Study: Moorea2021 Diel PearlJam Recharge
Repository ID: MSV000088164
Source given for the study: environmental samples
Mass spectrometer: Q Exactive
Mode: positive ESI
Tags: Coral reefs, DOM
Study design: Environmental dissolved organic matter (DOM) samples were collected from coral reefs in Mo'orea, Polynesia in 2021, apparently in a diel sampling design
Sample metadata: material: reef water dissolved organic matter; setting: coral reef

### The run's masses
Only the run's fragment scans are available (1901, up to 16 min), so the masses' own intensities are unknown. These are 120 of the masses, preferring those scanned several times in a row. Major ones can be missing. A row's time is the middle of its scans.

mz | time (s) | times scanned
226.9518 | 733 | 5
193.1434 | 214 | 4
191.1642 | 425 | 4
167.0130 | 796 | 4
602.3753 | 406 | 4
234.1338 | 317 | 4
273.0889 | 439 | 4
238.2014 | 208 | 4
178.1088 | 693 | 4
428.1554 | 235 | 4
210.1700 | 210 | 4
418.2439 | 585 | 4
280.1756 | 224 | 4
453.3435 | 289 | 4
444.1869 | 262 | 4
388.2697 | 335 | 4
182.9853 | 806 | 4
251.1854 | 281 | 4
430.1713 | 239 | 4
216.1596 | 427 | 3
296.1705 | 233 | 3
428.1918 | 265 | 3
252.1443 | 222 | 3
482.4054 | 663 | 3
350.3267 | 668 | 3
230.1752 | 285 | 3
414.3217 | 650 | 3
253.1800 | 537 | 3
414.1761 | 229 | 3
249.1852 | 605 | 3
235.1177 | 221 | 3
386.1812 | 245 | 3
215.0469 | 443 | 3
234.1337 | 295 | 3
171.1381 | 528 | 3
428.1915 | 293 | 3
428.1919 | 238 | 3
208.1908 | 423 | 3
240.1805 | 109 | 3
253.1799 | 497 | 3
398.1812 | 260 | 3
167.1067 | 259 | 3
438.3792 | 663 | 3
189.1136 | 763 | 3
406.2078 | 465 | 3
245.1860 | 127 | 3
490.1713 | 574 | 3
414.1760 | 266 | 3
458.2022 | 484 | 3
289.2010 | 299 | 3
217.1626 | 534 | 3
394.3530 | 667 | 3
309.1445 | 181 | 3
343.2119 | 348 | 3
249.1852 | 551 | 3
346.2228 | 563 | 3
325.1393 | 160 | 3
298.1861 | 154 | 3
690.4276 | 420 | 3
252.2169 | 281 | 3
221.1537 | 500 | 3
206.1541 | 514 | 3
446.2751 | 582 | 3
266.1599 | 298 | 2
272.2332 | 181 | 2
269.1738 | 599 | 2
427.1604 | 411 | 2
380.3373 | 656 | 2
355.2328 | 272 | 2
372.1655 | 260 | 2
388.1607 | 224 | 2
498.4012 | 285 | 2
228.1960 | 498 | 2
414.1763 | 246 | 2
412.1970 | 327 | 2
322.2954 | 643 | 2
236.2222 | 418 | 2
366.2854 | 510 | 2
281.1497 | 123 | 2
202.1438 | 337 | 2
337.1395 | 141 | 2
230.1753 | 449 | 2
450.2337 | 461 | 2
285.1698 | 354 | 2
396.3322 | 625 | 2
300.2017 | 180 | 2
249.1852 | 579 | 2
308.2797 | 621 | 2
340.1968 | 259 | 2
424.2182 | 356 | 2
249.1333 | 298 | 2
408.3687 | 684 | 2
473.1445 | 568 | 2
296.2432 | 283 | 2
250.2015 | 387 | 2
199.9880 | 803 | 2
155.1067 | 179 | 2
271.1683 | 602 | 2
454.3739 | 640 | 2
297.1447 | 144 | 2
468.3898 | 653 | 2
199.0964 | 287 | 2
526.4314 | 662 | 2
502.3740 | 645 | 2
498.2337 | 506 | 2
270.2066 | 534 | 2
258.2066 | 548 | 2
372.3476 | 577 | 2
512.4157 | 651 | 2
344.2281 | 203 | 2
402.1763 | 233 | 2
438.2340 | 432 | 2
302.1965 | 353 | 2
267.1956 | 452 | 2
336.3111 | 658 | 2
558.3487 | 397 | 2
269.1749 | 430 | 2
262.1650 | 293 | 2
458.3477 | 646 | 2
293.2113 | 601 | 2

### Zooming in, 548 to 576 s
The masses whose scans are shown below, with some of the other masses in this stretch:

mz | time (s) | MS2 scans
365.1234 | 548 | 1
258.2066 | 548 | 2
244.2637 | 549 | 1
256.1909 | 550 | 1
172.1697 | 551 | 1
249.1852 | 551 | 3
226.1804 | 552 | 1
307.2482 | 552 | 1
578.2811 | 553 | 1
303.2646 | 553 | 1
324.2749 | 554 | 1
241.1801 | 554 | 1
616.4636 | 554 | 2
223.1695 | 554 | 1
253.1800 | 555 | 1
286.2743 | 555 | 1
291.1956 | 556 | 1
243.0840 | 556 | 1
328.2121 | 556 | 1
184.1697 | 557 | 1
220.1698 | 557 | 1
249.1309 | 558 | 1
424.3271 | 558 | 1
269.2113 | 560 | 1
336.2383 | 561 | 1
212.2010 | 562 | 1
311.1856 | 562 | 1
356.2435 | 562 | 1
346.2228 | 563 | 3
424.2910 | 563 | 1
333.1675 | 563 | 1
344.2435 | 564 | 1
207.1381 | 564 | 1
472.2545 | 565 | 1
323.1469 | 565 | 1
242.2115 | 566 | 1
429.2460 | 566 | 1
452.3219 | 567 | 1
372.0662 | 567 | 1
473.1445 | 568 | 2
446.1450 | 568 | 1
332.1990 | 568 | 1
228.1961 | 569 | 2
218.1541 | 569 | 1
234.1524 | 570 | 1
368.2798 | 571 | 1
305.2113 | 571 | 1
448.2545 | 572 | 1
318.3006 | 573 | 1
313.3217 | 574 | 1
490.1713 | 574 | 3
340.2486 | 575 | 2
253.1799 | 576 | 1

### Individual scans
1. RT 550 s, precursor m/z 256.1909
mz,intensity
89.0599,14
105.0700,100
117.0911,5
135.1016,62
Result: Ion C14H26NO3+, likely [M+NH4]+ of C14H22O3; structure open.
Chance of each structure for C14H22O3 [M+NH4]+:
- CCOCCOCCOC(C)c1ccccc1 (in silico), p=15%
- other, p=85%

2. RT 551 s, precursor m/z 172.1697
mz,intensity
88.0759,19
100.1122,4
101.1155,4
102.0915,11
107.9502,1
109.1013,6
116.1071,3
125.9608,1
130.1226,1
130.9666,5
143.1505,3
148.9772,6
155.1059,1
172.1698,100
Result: Peaks explained: 102.0915 C5H12NO+, 88.0759 C4H10NO+. Ion C10H22NO+, likely [M+H]+ of C10H21NO; structure open.
Chance of each structure for C10H21NO [M+H]+:
- Decanamide, CCCCCCCCCC(N)=O, p=12%
- N,N-Dimethyloctanamide, CCCCCCCC(=O)N(C)C, p=7%
- other, p=81%

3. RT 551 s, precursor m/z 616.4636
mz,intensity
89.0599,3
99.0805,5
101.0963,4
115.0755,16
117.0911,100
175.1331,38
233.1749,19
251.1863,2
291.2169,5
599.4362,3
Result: Fragment formulas: 291.2169 C15H31O5+, 233.1749 C12H25O4+, 175.1331 C9H19O3+, 117.0911 C6H13O2+, 115.0755 C6H11O2+, 99.0805 C6H11O+. PPG (10), CC(O)COC(C)COC(C)COC(C)COC(C)COC(C)COC(C)COC(C)COC(C)COC(C)CO or a close isomer (C30H62O11, [M+NH4]+). Class: Organooxygen compounds.
Chance of each structure for C30H62O11 [M+NH4]+:
- PPG (10), CC(O)COC(C)COC(C)COC(C)COC(C)COC(C)COC(C)COC(C)COC(C)COC(C)CO, p=48%
- CC(O)COC(C)COC(C)COC(C)COC(C)COCC(C)OCC(C)OCC(C)OCC(C)OCC(C)O, p=10%
- other, p=42%

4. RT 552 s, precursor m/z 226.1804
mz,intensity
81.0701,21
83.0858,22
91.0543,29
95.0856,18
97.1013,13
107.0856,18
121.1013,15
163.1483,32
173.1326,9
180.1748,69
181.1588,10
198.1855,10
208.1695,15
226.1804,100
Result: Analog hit: Brassylic acid | O=C(O)CCCCCCCCCCCC(=O)O | [M+H-H2O]+ | delta -0.9840 | +HN -O. (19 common, 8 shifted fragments) Ion formula C13H24NO2+. Treat the relationship as a lead only.

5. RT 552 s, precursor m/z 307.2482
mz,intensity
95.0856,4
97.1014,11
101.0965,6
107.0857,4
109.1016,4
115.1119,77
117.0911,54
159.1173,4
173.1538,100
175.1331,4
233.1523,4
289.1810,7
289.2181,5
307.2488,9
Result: Ion C16H35O5+, likely [M+H]+ of C16H34O5; structure open. Class: Organooxygen compounds.

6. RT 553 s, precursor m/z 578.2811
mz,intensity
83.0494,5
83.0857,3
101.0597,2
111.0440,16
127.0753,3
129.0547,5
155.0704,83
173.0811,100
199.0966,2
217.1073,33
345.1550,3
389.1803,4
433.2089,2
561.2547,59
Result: Ion C26H44NO13+, likely [M+NH4]+ of C26H40O13; structure open.

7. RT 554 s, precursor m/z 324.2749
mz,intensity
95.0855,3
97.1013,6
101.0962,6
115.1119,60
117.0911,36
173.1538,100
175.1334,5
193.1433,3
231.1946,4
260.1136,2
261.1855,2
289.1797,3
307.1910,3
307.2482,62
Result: Elutes with scan 5, and together they fit one molecule, C16H34O5, as [M+H]+ there and [M+NH4]+ here. So this ion is probably C16H38NO5+.
Chance of each structure for C16H34O5 [M+NH4]+:
- CCCCOCC(C)OCC(C)OCC(C)OCC(C)O, p=45%
- 3-[3-[3-(3-butoxypropoxy)propoxy]propoxy]propan-1-ol, CCCCOCCCOCCCOCCCOCCCO, p=16%
- 2-[2-[2-(2-butoxypropoxy)propoxy]propoxy]propan-1-ol, CCCCOC(C)COC(C)COC(C)COC(C)CO, p=4%
- other, p=35%

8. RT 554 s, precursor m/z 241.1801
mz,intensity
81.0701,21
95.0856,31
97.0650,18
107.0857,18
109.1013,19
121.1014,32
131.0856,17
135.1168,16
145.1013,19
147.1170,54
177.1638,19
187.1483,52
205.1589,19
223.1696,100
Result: Assigned product ions: 223.1696 C14H23O2+, 187.1483 C14H19+, 147.1170 C11H15+, 121.1014 C9H13+. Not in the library, but it fragments like FA 18:2;O offset by -56.0626 = -C4H8. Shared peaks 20, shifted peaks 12. Likely C14H24O3, observed as [M+H]+. Most simply C4H8 fewer (shorter chain), position undetermined. The scaffold is a hypothesis.

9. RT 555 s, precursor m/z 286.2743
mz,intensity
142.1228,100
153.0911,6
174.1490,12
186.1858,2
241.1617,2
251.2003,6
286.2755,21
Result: Composition C17H36NO2+; not identified further.

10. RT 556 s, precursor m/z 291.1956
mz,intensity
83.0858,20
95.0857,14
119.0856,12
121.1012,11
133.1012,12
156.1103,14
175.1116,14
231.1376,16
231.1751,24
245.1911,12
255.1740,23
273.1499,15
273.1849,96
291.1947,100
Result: Fragment formulas: 273.1849 C18H25O2+, 231.1751 C16H23O+. Composition C18H27O3+; not identified further.

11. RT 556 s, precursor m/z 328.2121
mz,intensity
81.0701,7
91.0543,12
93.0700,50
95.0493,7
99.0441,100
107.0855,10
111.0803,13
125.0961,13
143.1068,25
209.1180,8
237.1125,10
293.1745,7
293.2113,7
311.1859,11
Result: Composition C17H30NO5+; not identified further.

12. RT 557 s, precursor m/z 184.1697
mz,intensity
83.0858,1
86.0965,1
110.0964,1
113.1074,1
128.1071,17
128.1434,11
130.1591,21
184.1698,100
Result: Assigned product ions: 130.1591 C8H20N+, 128.1434 C8H18N+, 128.1071 C7H14NO+. Ion C11H22NO+, likely [M+H]+ of C11H21NO; structure open.
Chance of each structure for C11H21NO [M+H]+:
- N,N-dibutylprop-2-enamide, C=CC(=O)N(CCCC)CCCC, p=14%
- other, p=86%

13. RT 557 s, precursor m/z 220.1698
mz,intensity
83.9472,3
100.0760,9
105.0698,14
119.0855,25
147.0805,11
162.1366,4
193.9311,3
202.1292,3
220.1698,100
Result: Peaks explained: 147.0805 C10H11O+, 119.0855 C9H11+, 105.0698 C8H9+. Ion C14H22NO+, likely [M+H]+ of C14H21NO; structure open.

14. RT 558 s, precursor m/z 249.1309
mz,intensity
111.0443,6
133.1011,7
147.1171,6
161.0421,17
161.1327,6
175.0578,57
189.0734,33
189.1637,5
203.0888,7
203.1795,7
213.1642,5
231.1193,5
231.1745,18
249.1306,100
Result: Composition C15H21OS+; not identified further.

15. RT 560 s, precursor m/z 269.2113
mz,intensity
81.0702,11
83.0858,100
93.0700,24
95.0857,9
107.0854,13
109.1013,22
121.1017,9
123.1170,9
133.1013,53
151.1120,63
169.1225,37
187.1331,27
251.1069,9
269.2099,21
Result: Assigned ions: 151.1120 C10H15O+, 83.0858 C6H11+. Composition C16H29O3+; not identified further.

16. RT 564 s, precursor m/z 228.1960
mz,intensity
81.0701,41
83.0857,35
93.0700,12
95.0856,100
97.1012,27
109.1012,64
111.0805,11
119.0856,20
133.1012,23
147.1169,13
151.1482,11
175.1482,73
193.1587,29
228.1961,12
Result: Composition C13H26NO2+; not identified further.

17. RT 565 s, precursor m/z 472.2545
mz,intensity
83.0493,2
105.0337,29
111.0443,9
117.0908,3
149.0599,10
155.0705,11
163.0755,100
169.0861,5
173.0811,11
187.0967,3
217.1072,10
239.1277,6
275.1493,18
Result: Assigned product ions: 163.0755 C10H11O2+, 105.0337 C7H5O+. Ion C23H38NO9+, likely [M+NH4]+ of C23H34O9; structure open.

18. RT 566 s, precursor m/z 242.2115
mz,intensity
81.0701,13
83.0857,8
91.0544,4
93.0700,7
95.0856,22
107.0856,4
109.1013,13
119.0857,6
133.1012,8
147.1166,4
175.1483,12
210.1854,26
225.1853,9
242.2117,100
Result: Composition C14H28NO2+; not identified further.

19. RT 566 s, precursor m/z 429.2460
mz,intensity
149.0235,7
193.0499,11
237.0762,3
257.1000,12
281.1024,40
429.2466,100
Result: Composition C20H38NaO8+; not identified further. Another ion of the same compound would help confirm this.

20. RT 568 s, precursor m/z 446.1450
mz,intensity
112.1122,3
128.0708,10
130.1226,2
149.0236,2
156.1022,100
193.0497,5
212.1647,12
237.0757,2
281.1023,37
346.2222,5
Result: Ion formula probably C22H24NO9+.

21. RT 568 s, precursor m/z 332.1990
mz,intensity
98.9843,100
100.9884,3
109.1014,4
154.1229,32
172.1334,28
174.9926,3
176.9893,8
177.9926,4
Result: Small ions: 172.1334 C9H18NO2+, 154.1229 C9H16NO+. No confident formula. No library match.

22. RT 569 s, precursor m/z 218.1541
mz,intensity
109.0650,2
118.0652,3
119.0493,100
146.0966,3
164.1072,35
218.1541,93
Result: Ion C14H20NO+, likely [M+H]+ of C14H19NO; structure open.

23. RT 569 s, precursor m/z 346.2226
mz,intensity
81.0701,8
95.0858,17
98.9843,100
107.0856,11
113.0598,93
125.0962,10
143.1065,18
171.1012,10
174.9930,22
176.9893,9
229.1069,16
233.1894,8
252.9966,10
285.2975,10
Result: Ion C17H32NO6+, likely [M+NH4]+ of C17H28O6; structure open. A better scan would help confirm this.

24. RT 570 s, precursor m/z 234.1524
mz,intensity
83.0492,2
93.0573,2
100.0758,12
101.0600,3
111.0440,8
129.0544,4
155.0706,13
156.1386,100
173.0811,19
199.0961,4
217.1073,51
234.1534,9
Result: Small ions: 156.1386 C9H18NO+, 100.0758 C5H10NO+. No confident formula. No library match.

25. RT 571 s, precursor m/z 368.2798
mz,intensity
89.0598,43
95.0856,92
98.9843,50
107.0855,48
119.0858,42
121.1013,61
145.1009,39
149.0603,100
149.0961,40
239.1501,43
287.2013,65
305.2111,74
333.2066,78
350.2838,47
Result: Assigned ions: 305.2111 C19H29O3+, 287.2013 C19H27O2+, 149.0603 C9H9O2+, 95.0856 C7H11+. Composition C21H38NO4+; not identified further.
Chance of each structure for C21H34O4 [M+NH4]+:
- Tetrahydrocorticosterone, CC12CC(O)C3C(CCC4CC(O)CCC43C)C1CCC2C(=O)CO, p=6%
- CC(O)C1C(O)CC2C3CCC4CC(O)CCC4(C)C3CC(=O)C21C, p=4%
- other, p=90%

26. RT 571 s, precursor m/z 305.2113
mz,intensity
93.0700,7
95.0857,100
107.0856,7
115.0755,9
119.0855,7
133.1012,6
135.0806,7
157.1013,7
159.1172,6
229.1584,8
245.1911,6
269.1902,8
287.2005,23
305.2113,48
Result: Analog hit: Isopetasol | CC(C)=C1CC2(C)C(=CC1=O)CCC(O)C2C | [M+H]+ | delta +70.0419 | +C4H6O. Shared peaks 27, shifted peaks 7. Likely C19H28O3, observed as [M+H]+. The formula is firmer than the structure.

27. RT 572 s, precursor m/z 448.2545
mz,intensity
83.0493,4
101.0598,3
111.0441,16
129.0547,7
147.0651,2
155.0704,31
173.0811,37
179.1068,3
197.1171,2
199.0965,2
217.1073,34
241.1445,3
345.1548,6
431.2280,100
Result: Peaks explained: 431.2280 C21H35O9+, 217.1073 C10H17O5+, 173.0811 C8H13O4+, 155.0704 C8H11O3+, 129.0547 C6H9O3+, 111.0441 C6H7O2+. Ion C21H38NO9+, likely [M+NH4]+ of C21H34O9; structure open.

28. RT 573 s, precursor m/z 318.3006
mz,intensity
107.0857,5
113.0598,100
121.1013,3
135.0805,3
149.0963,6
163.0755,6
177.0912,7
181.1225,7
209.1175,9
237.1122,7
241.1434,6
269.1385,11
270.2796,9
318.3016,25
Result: Fragment formulas: 270.2796 C17H36NO+, 113.0598 C6H9O2+, 107.0857 C8H11+. Ion formula probably C18H40NO3+.

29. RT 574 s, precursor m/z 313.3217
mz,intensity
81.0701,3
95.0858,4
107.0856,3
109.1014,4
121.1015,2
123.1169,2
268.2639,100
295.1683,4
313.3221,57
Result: Neutral losses: C2H7N to 268.2639. Tentatively N-[3-(dimethylamino)propyl]tetradecanamide, CCCCCCCCCCCCCC(=O)NCCCN(C)C or a related isomer (C19H40N2O, [M+H]+).

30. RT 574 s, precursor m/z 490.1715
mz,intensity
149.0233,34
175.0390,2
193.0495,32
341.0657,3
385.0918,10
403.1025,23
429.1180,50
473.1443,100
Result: Assigned product ions: 473.1443 C24H25O10+, 429.1180 C22H21O9+, 193.0495 C10H9O4+, 149.0233 C8H5O3+. Ion C24H28NO10+, likely [M+NH4]+ of C24H24O10; structure open.
Chance of each structure for C24H24O10 [M+NH4]+:
- O=C1OCCOCCOC(=O)c2ccc(cc2)C(=O)OCCOCCOC(=O)c2ccc1cc2, p=22%
- O=C1OCCOCCOC(=O)c2cccc(c2)C(=O)OCCOCCOC(=O)c2cccc1c2, p=13%
- O=C1OCCOCCOC(=O)c2ccccc2C(=O)OCCOCCOC(=O)c2ccccc21, p=5%
- other, p=60%

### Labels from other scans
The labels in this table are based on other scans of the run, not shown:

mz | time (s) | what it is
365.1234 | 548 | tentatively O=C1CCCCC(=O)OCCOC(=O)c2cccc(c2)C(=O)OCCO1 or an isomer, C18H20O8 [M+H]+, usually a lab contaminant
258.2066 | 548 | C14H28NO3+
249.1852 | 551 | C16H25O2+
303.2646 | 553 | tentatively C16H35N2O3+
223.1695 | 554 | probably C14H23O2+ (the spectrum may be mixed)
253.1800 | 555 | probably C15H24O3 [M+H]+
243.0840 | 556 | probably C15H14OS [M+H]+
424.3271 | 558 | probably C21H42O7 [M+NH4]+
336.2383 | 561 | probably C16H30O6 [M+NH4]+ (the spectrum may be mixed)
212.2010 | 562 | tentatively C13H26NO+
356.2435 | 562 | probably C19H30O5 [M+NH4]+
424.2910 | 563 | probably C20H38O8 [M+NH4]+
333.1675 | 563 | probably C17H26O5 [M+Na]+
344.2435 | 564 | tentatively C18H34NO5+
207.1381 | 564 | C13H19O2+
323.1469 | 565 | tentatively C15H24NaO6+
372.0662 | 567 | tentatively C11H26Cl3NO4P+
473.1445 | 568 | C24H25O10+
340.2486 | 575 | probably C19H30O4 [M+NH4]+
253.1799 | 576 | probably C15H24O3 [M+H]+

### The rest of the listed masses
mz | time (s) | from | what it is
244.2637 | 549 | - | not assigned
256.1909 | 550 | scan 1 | probably C14H22O3 [M+NH4]+
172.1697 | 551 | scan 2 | probably C10H21NO [M+H]+
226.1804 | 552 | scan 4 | C13H24NO2+
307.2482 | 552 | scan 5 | probably C16H34O5 [M+H]+
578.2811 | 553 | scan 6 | probably C26H40O13 [M+NH4]+
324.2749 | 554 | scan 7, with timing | probably [M+NH4]+ of the molecule that gives 307.2482 (C16H34O5)
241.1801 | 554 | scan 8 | probably C14H24O3 [M+H]+
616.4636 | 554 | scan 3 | PPG (10) or an isomer, C30H62O11 [M+NH4]+, usually a lab contaminant
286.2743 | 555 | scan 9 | C17H36NO2+
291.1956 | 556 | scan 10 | C18H27O3+
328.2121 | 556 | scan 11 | C17H30NO5+
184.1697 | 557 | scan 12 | probably C11H21NO [M+H]+
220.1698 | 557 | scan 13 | probably C14H21NO [M+H]+
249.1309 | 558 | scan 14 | C15H21OS+
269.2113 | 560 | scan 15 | C16H29O3+
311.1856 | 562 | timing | probably [M+H]+ of the molecule that gives 333.1675 (C17H26O5)
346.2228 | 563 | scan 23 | probably C17H28O6 [M+NH4]+
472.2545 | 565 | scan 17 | probably C23H34O9 [M+NH4]+
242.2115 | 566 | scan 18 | C14H28NO2+
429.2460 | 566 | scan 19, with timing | probably [M+Na]+ of the molecule that gives 424.2910 (C20H38O8)
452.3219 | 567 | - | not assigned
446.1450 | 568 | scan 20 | tentatively C22H24NO9+
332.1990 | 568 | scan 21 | not assigned
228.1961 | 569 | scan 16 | C13H26NO2+
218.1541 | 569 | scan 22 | probably C14H19NO [M+H]+
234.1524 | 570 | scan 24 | not assigned
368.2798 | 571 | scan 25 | C21H38NO4+
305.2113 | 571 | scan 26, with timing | probably [M+H-H2O]+ of the molecule that gives 340.2486 (C19H30O4)
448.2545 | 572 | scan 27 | probably C21H34O9 [M+NH4]+
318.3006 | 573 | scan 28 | tentatively C18H40NO3+
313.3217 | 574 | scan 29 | tentatively N-[3-(dimethylamino)propyl]tetradecanamide or an isomer, C19H40N2O [M+H]+, usually a lab contaminant
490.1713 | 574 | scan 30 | probably C24H24O10 [M+NH4]+

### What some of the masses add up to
- At 552 s, 2 masses probably come from one molecule, C16H34O5: 307.2482 [M+H]+ and 324.2749 [M+NH4]+.
- At 563 s, 2 masses probably come from one molecule, C20H38O8: 424.2910 [M+NH4]+ and 429.2460 [M+Na]+.
- At 563 s, 2 masses probably come from one molecule, C17H26O5: 333.1675 [M+Na]+ and 311.1856 [M+H]+.
- At 575 s, 2 masses probably come from one molecule, C19H30O4: 340.2486 [M+NH4]+ and 305.2113 [M+H-H2O]+.